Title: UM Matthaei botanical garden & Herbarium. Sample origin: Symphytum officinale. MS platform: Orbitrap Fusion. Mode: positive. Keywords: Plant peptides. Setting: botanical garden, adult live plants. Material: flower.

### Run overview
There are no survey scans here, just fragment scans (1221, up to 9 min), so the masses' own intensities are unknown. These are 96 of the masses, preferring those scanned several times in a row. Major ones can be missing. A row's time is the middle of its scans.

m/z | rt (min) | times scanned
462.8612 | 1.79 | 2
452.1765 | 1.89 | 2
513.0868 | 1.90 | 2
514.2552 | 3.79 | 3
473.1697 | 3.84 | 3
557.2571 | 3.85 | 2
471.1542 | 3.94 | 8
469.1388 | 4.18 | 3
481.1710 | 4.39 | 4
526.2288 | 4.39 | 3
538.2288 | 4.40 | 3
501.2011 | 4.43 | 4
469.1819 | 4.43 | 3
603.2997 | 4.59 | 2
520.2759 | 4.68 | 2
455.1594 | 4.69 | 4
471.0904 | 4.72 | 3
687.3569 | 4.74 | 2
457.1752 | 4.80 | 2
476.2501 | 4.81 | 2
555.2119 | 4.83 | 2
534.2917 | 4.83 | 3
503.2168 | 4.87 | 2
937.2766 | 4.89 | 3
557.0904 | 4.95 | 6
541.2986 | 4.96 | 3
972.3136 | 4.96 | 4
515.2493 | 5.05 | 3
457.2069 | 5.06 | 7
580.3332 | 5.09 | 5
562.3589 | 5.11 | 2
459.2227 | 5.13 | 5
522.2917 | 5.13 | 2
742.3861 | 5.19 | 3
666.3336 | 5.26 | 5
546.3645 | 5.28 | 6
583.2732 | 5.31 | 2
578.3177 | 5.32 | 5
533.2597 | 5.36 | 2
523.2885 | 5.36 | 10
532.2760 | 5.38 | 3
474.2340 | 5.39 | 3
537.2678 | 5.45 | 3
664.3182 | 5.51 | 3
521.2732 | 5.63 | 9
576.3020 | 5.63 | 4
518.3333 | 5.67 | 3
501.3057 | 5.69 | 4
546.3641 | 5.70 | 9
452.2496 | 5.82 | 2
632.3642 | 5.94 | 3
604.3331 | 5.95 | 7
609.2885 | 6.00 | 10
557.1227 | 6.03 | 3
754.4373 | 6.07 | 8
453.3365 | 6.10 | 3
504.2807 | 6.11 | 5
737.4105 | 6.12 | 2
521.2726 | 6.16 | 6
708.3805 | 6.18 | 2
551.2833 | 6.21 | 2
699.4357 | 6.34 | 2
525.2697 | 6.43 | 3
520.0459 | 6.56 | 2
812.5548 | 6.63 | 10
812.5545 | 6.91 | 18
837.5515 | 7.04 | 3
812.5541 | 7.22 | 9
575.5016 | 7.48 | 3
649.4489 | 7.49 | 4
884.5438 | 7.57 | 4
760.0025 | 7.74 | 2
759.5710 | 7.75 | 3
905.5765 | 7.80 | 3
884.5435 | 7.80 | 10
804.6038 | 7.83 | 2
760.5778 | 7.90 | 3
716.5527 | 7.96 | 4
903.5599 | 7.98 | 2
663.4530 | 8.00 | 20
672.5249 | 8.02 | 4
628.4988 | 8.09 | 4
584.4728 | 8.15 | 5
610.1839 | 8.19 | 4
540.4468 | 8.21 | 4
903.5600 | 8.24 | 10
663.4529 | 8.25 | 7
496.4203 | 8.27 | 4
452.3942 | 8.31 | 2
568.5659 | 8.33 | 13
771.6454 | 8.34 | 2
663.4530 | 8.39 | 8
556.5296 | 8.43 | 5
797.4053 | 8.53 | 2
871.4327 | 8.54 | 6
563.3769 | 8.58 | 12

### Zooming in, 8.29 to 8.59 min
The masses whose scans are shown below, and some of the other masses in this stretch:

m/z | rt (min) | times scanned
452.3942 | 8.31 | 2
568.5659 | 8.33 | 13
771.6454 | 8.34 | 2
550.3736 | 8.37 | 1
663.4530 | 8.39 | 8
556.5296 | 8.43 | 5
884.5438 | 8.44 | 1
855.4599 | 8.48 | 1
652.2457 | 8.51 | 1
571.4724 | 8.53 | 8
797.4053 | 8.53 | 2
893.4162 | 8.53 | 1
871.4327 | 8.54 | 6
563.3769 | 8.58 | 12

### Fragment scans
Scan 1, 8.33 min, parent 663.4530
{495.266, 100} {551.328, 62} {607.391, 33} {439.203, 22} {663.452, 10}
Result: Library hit: Tris(2,4-di-tert-butylphenyl)phosphate; C42H63O4P; [M+H]+; CC(C)(C)c1ccc(OP(=O)(Oc2ccc(C(C)(C)C)cc2C(C)(C)C)Oc2ccc(C(C)(C)C)cc2C(C)(C)C)c(C(C)(C)C)c1. A positional isomer or stereoisomer could give the same spectrum. (Organic acids and derivatives > Organic phosphoric acids and derivatives).
Fragment ions: m/z 439.203 C26H32O4P+ | m/z 495.266 C30H40O4P+ | m/z 551.328 C34H48O4P+ | m/z 607.391 C38H56O4P+ | m/z 663.452 precursor

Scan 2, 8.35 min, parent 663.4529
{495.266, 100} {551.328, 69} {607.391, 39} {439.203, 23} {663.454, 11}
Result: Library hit: Tris(2,4-di-tert-butylphenyl)phosphate; C42H63O4P; [M+H]+; CC(C)(C)c1ccc(OP(=O)(Oc2ccc(C(C)(C)C)cc2C(C)(C)C)Oc2ccc(C(C)(C)C)cc2C(C)(C)C)c(C(C)(C)C)c1. Class: Organic phosphoric acids and derivatives.
Fragment ions: m/z 439.203 C26H32O4P+ | m/z 495.266 C30H40O4P+ | m/z 551.328 C34H48O4P+ | m/z 607.391 C38H56O4P+ | m/z 663.454 precursor

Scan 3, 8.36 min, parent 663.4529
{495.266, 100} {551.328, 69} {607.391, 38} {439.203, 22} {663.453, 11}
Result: C42H63O4P, seen as [M+H]+. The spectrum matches Tris(2,4-di-tert-butylphenyl)phosphate, CC(C)(C)c1ccc(OP(=O)(Oc2ccc(C(C)(C)C)cc2C(C)(C)C)Oc2ccc(C(C)(C)C)cc2C(C)(C)C)c(C(C)(C)C)c1 (MSI level 2). Class: Organic acids and derivatives / Organic phosphoric acids and derivatives.
Fragment ions: m/z 439.203 C26H32O4P+ | m/z 495.266 C30H40O4P+ | m/z 551.328 C34H48O4P+ | m/z 607.391 C38H56O4P+ | m/z 663.453 precursor

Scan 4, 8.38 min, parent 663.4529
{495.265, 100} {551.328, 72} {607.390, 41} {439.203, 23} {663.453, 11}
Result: [M+H]+, C42H63O4P, CC(C)(C)c1ccc(OP(=O)(Oc2ccc(C(C)(C)C)cc2C(C)(C)C)Oc2ccc(C(C)(C)C)cc2C(C)(C)C)c(C(C)(C)C)c1, Tris(2,4-di-tert-butylphenyl)phosphate [level 2]. Compound class: Organic phosphoric acids and derivatives.
Fragment ions: m/z 439.203 C26H32O4P+ | m/z 495.265 C30H40O4P+ | m/z 551.328 C34H48O4P+ | m/z 607.390 C38H56O4P+ | m/z 663.453 precursor

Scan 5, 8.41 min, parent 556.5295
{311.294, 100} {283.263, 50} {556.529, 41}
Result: Best ion formula, uncertain: C34H70NO4+.
Fragment ions: m/z 283.263 C18H35O2+ | m/z 311.294 C20H39O2+ | m/z 556.529 precursor

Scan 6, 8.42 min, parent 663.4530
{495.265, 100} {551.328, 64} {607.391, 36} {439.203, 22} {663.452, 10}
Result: Level 2: Tris(2,4-di-tert-butylphenyl)phosphate | C42H63O4P | [M+H]+ | CC(C)(C)c1ccc(OP(=O)(Oc2ccc(C(C)(C)C)cc2C(C)(C)C)Oc2ccc(C(C)(C)C)cc2C(C)(C)C)c(C(C)(C)C)c1. Class: Organic acids and derivatives > Organic phosphoric acids and derivatives.
Fragment ions: m/z 439.203 C26H32O4P+ | m/z 495.265 C30H40O4P+ | m/z 551.328 C34H48O4P+ | m/z 607.391 C38H56O4P+ | m/z 663.452 precursor

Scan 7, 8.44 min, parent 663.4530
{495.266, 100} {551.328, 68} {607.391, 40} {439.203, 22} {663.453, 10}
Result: Neutral formula C42H63O4P ([M+H]+); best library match Tris(2,4-di-tert-butylphenyl)phosphate, SMILES CC(C)(C)c1ccc(OP(=O)(Oc2ccc(C(C)(C)C)cc2C(C)(C)C)Oc2ccc(C(C)(C)C)cc2C(C)(C)C)c(C(C)(C)C)c1. A positional isomer or stereoisomer could give the same spectrum. Class: Organic acids and derivatives / Organic phosphoric acids and derivatives.
Fragment ions: m/z 439.203 C26H32O4P+ | m/z 495.266 C30H40O4P+ | m/z 551.328 C34H48O4P+ | m/z 607.391 C38H56O4P+ | m/z 663.453 precursor

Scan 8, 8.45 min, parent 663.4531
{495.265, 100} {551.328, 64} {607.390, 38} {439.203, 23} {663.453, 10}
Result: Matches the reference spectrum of Tris(2,4-di-tert-butylphenyl)phosphate. Formula C42H63O4P, ion [M+H]+, structure CC(C)(C)c1ccc(OP(=O)(Oc2ccc(C(C)(C)C)cc2C(C)(C)C)Oc2ccc(C(C)(C)C)cc2C(C)(C)C)c(C(C)(C)C)c1. Class: Organic acids and derivatives / Organic phosphoric acids and derivatives.
Fragment ions: m/z 439.203 C26H32O4P+ | m/z 495.265 C30H40O4P+ | m/z 551.328 C34H48O4P+ | m/z 607.390 C38H56O4P+ | m/z 663.453 precursor

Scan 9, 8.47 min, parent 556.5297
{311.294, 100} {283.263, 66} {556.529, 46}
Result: Best ion formula, uncertain: C34H70NO4+.
Fragment ions: m/z 283.263 C18H35O2+ | m/z 311.294 C20H39O2+ | m/z 556.529 precursor

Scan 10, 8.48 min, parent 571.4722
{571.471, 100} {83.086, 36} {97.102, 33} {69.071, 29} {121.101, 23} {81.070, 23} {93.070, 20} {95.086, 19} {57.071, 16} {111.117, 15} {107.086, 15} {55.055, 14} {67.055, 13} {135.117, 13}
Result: The ion is C37H63O4+. Class: Glycerolipids.
Fragment ions: m/z 55.055 C4H7+ | m/z 57.071 C4H9+ | m/z 67.055 C5H7+ | m/z 69.071 C5H9+ | m/z 81.070 C6H9+ | m/z 83.086 C6H11+ | m/z 93.070 C7H9+ | m/z 95.086 C7H11+ | m/z 97.102 C7H13+ | m/z 107.086 C8H11+ | m/z 111.117 C8H15+ | m/z 121.101 C9H13+ | m/z 135.117 C10H15+ | m/z 571.471 precursor

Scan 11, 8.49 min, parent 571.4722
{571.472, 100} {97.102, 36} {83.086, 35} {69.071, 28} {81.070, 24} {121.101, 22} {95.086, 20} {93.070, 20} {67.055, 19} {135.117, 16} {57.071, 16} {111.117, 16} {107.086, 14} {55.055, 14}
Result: The ion is C37H63O4+. Class: Glycerolipids.
Fragment ions: m/z 55.055 C4H7+ | m/z 57.071 C4H9+ | m/z 67.055 C5H7+ | m/z 69.071 C5H9+ | m/z 81.070 C6H9+ | m/z 83.086 C6H11+ | m/z 93.070 C7H9+ | m/z 95.086 C7H11+ | m/z 97.102 C7H13+ | m/z 107.086 C8H11+ | m/z 111.117 C8H15+ | m/z 121.101 C9H13+ | m/z 135.117 C10H15+ | m/z 571.472 precursor

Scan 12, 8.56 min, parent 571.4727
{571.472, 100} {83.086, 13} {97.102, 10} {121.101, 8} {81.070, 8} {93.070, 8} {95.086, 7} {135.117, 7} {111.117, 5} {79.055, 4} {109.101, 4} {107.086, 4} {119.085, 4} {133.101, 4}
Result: The ion is C37H63O4+. Class: Glycerolipids.
Fragment ions: m/z 79.055 C6H7+ | m/z 81.070 C6H9+ | m/z 83.086 C6H11+ | m/z 93.070 C7H9+ | m/z 95.086 C7H11+ | m/z 97.102 C7H13+ | m/z 107.086 C8H11+ | m/z 109.101 C8H13+ | m/z 111.117 C8H15+ | m/z 119.085 C9H11+ | m/z 121.101 C9H13+ | m/z 133.101 C10H13+ | m/z 135.117 C10H15+ | m/z 571.472 precursor

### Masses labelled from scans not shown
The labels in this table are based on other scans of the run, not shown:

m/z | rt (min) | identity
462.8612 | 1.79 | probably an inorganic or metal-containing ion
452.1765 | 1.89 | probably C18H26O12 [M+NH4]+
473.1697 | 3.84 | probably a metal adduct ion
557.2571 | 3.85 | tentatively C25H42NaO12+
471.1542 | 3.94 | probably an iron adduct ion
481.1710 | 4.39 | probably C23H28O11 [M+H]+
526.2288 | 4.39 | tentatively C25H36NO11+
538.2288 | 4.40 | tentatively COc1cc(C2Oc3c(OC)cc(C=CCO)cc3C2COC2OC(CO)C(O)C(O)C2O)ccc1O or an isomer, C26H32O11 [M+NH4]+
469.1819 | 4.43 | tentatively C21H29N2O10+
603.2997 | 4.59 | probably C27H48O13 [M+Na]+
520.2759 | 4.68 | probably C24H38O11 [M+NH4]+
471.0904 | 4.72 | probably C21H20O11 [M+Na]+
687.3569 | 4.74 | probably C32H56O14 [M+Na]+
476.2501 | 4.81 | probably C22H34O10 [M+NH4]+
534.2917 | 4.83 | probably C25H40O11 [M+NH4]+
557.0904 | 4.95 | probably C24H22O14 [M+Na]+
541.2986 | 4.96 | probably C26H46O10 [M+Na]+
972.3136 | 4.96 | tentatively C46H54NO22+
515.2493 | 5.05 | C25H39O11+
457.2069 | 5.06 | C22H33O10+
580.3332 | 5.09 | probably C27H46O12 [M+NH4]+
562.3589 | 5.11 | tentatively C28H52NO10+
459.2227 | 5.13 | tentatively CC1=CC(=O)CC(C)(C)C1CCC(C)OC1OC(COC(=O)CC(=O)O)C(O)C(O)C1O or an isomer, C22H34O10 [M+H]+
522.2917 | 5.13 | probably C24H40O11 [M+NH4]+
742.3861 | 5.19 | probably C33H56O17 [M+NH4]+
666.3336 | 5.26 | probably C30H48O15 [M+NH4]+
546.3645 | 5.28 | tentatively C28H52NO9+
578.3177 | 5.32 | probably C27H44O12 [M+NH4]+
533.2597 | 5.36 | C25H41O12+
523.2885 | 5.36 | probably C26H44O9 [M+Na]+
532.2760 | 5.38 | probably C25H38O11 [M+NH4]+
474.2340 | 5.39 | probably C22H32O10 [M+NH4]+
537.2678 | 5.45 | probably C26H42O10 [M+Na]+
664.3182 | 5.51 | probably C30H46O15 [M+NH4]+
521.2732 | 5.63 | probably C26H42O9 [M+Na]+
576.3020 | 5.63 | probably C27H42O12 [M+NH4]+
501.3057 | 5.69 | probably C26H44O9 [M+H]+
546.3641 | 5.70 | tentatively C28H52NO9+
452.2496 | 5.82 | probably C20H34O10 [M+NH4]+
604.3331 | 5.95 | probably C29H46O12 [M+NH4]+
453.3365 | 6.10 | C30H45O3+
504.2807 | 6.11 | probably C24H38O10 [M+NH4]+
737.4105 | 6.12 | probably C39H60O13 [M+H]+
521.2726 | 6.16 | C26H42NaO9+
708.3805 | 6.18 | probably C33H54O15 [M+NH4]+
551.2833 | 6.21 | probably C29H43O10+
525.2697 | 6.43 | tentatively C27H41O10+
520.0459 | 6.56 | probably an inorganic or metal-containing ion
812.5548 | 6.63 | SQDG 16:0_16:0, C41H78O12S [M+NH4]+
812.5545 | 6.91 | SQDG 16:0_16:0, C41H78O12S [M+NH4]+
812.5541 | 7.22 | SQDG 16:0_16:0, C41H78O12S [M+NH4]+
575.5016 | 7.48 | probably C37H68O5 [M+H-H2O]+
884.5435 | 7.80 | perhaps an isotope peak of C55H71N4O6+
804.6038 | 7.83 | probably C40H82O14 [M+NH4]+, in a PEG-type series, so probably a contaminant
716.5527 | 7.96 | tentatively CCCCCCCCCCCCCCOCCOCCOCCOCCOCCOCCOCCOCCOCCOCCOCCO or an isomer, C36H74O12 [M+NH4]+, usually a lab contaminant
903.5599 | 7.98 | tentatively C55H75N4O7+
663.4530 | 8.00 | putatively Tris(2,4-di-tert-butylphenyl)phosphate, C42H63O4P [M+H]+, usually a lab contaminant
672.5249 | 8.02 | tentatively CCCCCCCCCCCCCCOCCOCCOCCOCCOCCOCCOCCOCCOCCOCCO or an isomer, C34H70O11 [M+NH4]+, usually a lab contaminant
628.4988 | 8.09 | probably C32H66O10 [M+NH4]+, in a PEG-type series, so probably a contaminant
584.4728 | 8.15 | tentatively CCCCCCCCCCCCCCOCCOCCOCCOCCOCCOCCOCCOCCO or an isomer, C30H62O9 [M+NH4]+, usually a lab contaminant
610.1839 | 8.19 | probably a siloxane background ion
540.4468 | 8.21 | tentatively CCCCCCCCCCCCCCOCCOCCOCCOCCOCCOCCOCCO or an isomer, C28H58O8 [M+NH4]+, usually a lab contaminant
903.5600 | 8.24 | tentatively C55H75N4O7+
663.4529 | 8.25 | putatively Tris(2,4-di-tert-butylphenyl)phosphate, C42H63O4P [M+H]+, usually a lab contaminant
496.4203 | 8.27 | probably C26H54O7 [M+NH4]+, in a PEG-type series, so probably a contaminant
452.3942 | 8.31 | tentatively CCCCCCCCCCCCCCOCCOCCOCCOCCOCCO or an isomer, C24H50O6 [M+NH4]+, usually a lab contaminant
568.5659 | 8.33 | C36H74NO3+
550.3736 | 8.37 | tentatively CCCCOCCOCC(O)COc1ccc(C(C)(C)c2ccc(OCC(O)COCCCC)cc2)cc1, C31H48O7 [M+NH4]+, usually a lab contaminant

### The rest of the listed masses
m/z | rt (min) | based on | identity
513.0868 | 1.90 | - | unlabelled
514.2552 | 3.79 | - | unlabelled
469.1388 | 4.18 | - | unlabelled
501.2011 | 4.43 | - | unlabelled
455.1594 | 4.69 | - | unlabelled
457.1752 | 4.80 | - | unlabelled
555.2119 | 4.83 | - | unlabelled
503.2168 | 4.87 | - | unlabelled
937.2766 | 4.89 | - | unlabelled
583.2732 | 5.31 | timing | probably [M+Na]+ of the molecule that gives 578.3177 (C27H44O12)
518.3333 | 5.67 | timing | probably [M+NH4]+ of the molecule that gives 501.3057 (C26H44O9)
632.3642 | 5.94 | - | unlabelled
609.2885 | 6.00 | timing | probably [M+Na]+ of the molecule that gives 604.3331 (C29H46O12)
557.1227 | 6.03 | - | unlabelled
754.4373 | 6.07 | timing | probably [M+NH4]+ of the molecule that gives 737.4105 (C39H60O13)
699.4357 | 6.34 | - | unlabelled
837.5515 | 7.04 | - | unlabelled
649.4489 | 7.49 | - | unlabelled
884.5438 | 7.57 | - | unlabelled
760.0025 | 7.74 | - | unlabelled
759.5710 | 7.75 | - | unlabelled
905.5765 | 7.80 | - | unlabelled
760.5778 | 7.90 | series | probably a PEG-type polymer or detergent, in a series with steps of C2H4O
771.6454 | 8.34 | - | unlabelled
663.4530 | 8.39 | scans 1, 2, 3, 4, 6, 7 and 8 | putatively Tris(2,4-di-tert-butylphenyl)phosphate, C42H63O4P [M+H]+, usually a lab contaminant
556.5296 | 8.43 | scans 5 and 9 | tentatively C34H70NO4+
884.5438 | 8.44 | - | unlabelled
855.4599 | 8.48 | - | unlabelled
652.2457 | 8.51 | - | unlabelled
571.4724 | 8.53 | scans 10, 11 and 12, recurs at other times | C37H63O4+ (perhaps background, or a peak's tail)
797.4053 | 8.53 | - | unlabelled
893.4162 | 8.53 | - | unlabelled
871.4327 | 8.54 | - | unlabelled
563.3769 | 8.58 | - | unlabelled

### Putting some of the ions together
- At 5.32 min, 2 masses probably come from one molecule, C27H44O12: 578.3177 [M+NH4]+ and 583.2732 [M+Na]+.
- At 5.69 min, 2 masses probably come from one molecule, C26H44O9: 501.3057 [M+H]+ and 518.3333 [M+NH4]+.
- At 5.95 min, 2 masses probably come from one molecule, C29H46O12: 604.3331 [M+NH4]+ and 609.2885 [M+Na]+.
- At 6.12 min, 2 masses probably come from one molecule, C39H60O13: 737.4105 [M+H]+ and 754.4373 [M+NH4]+.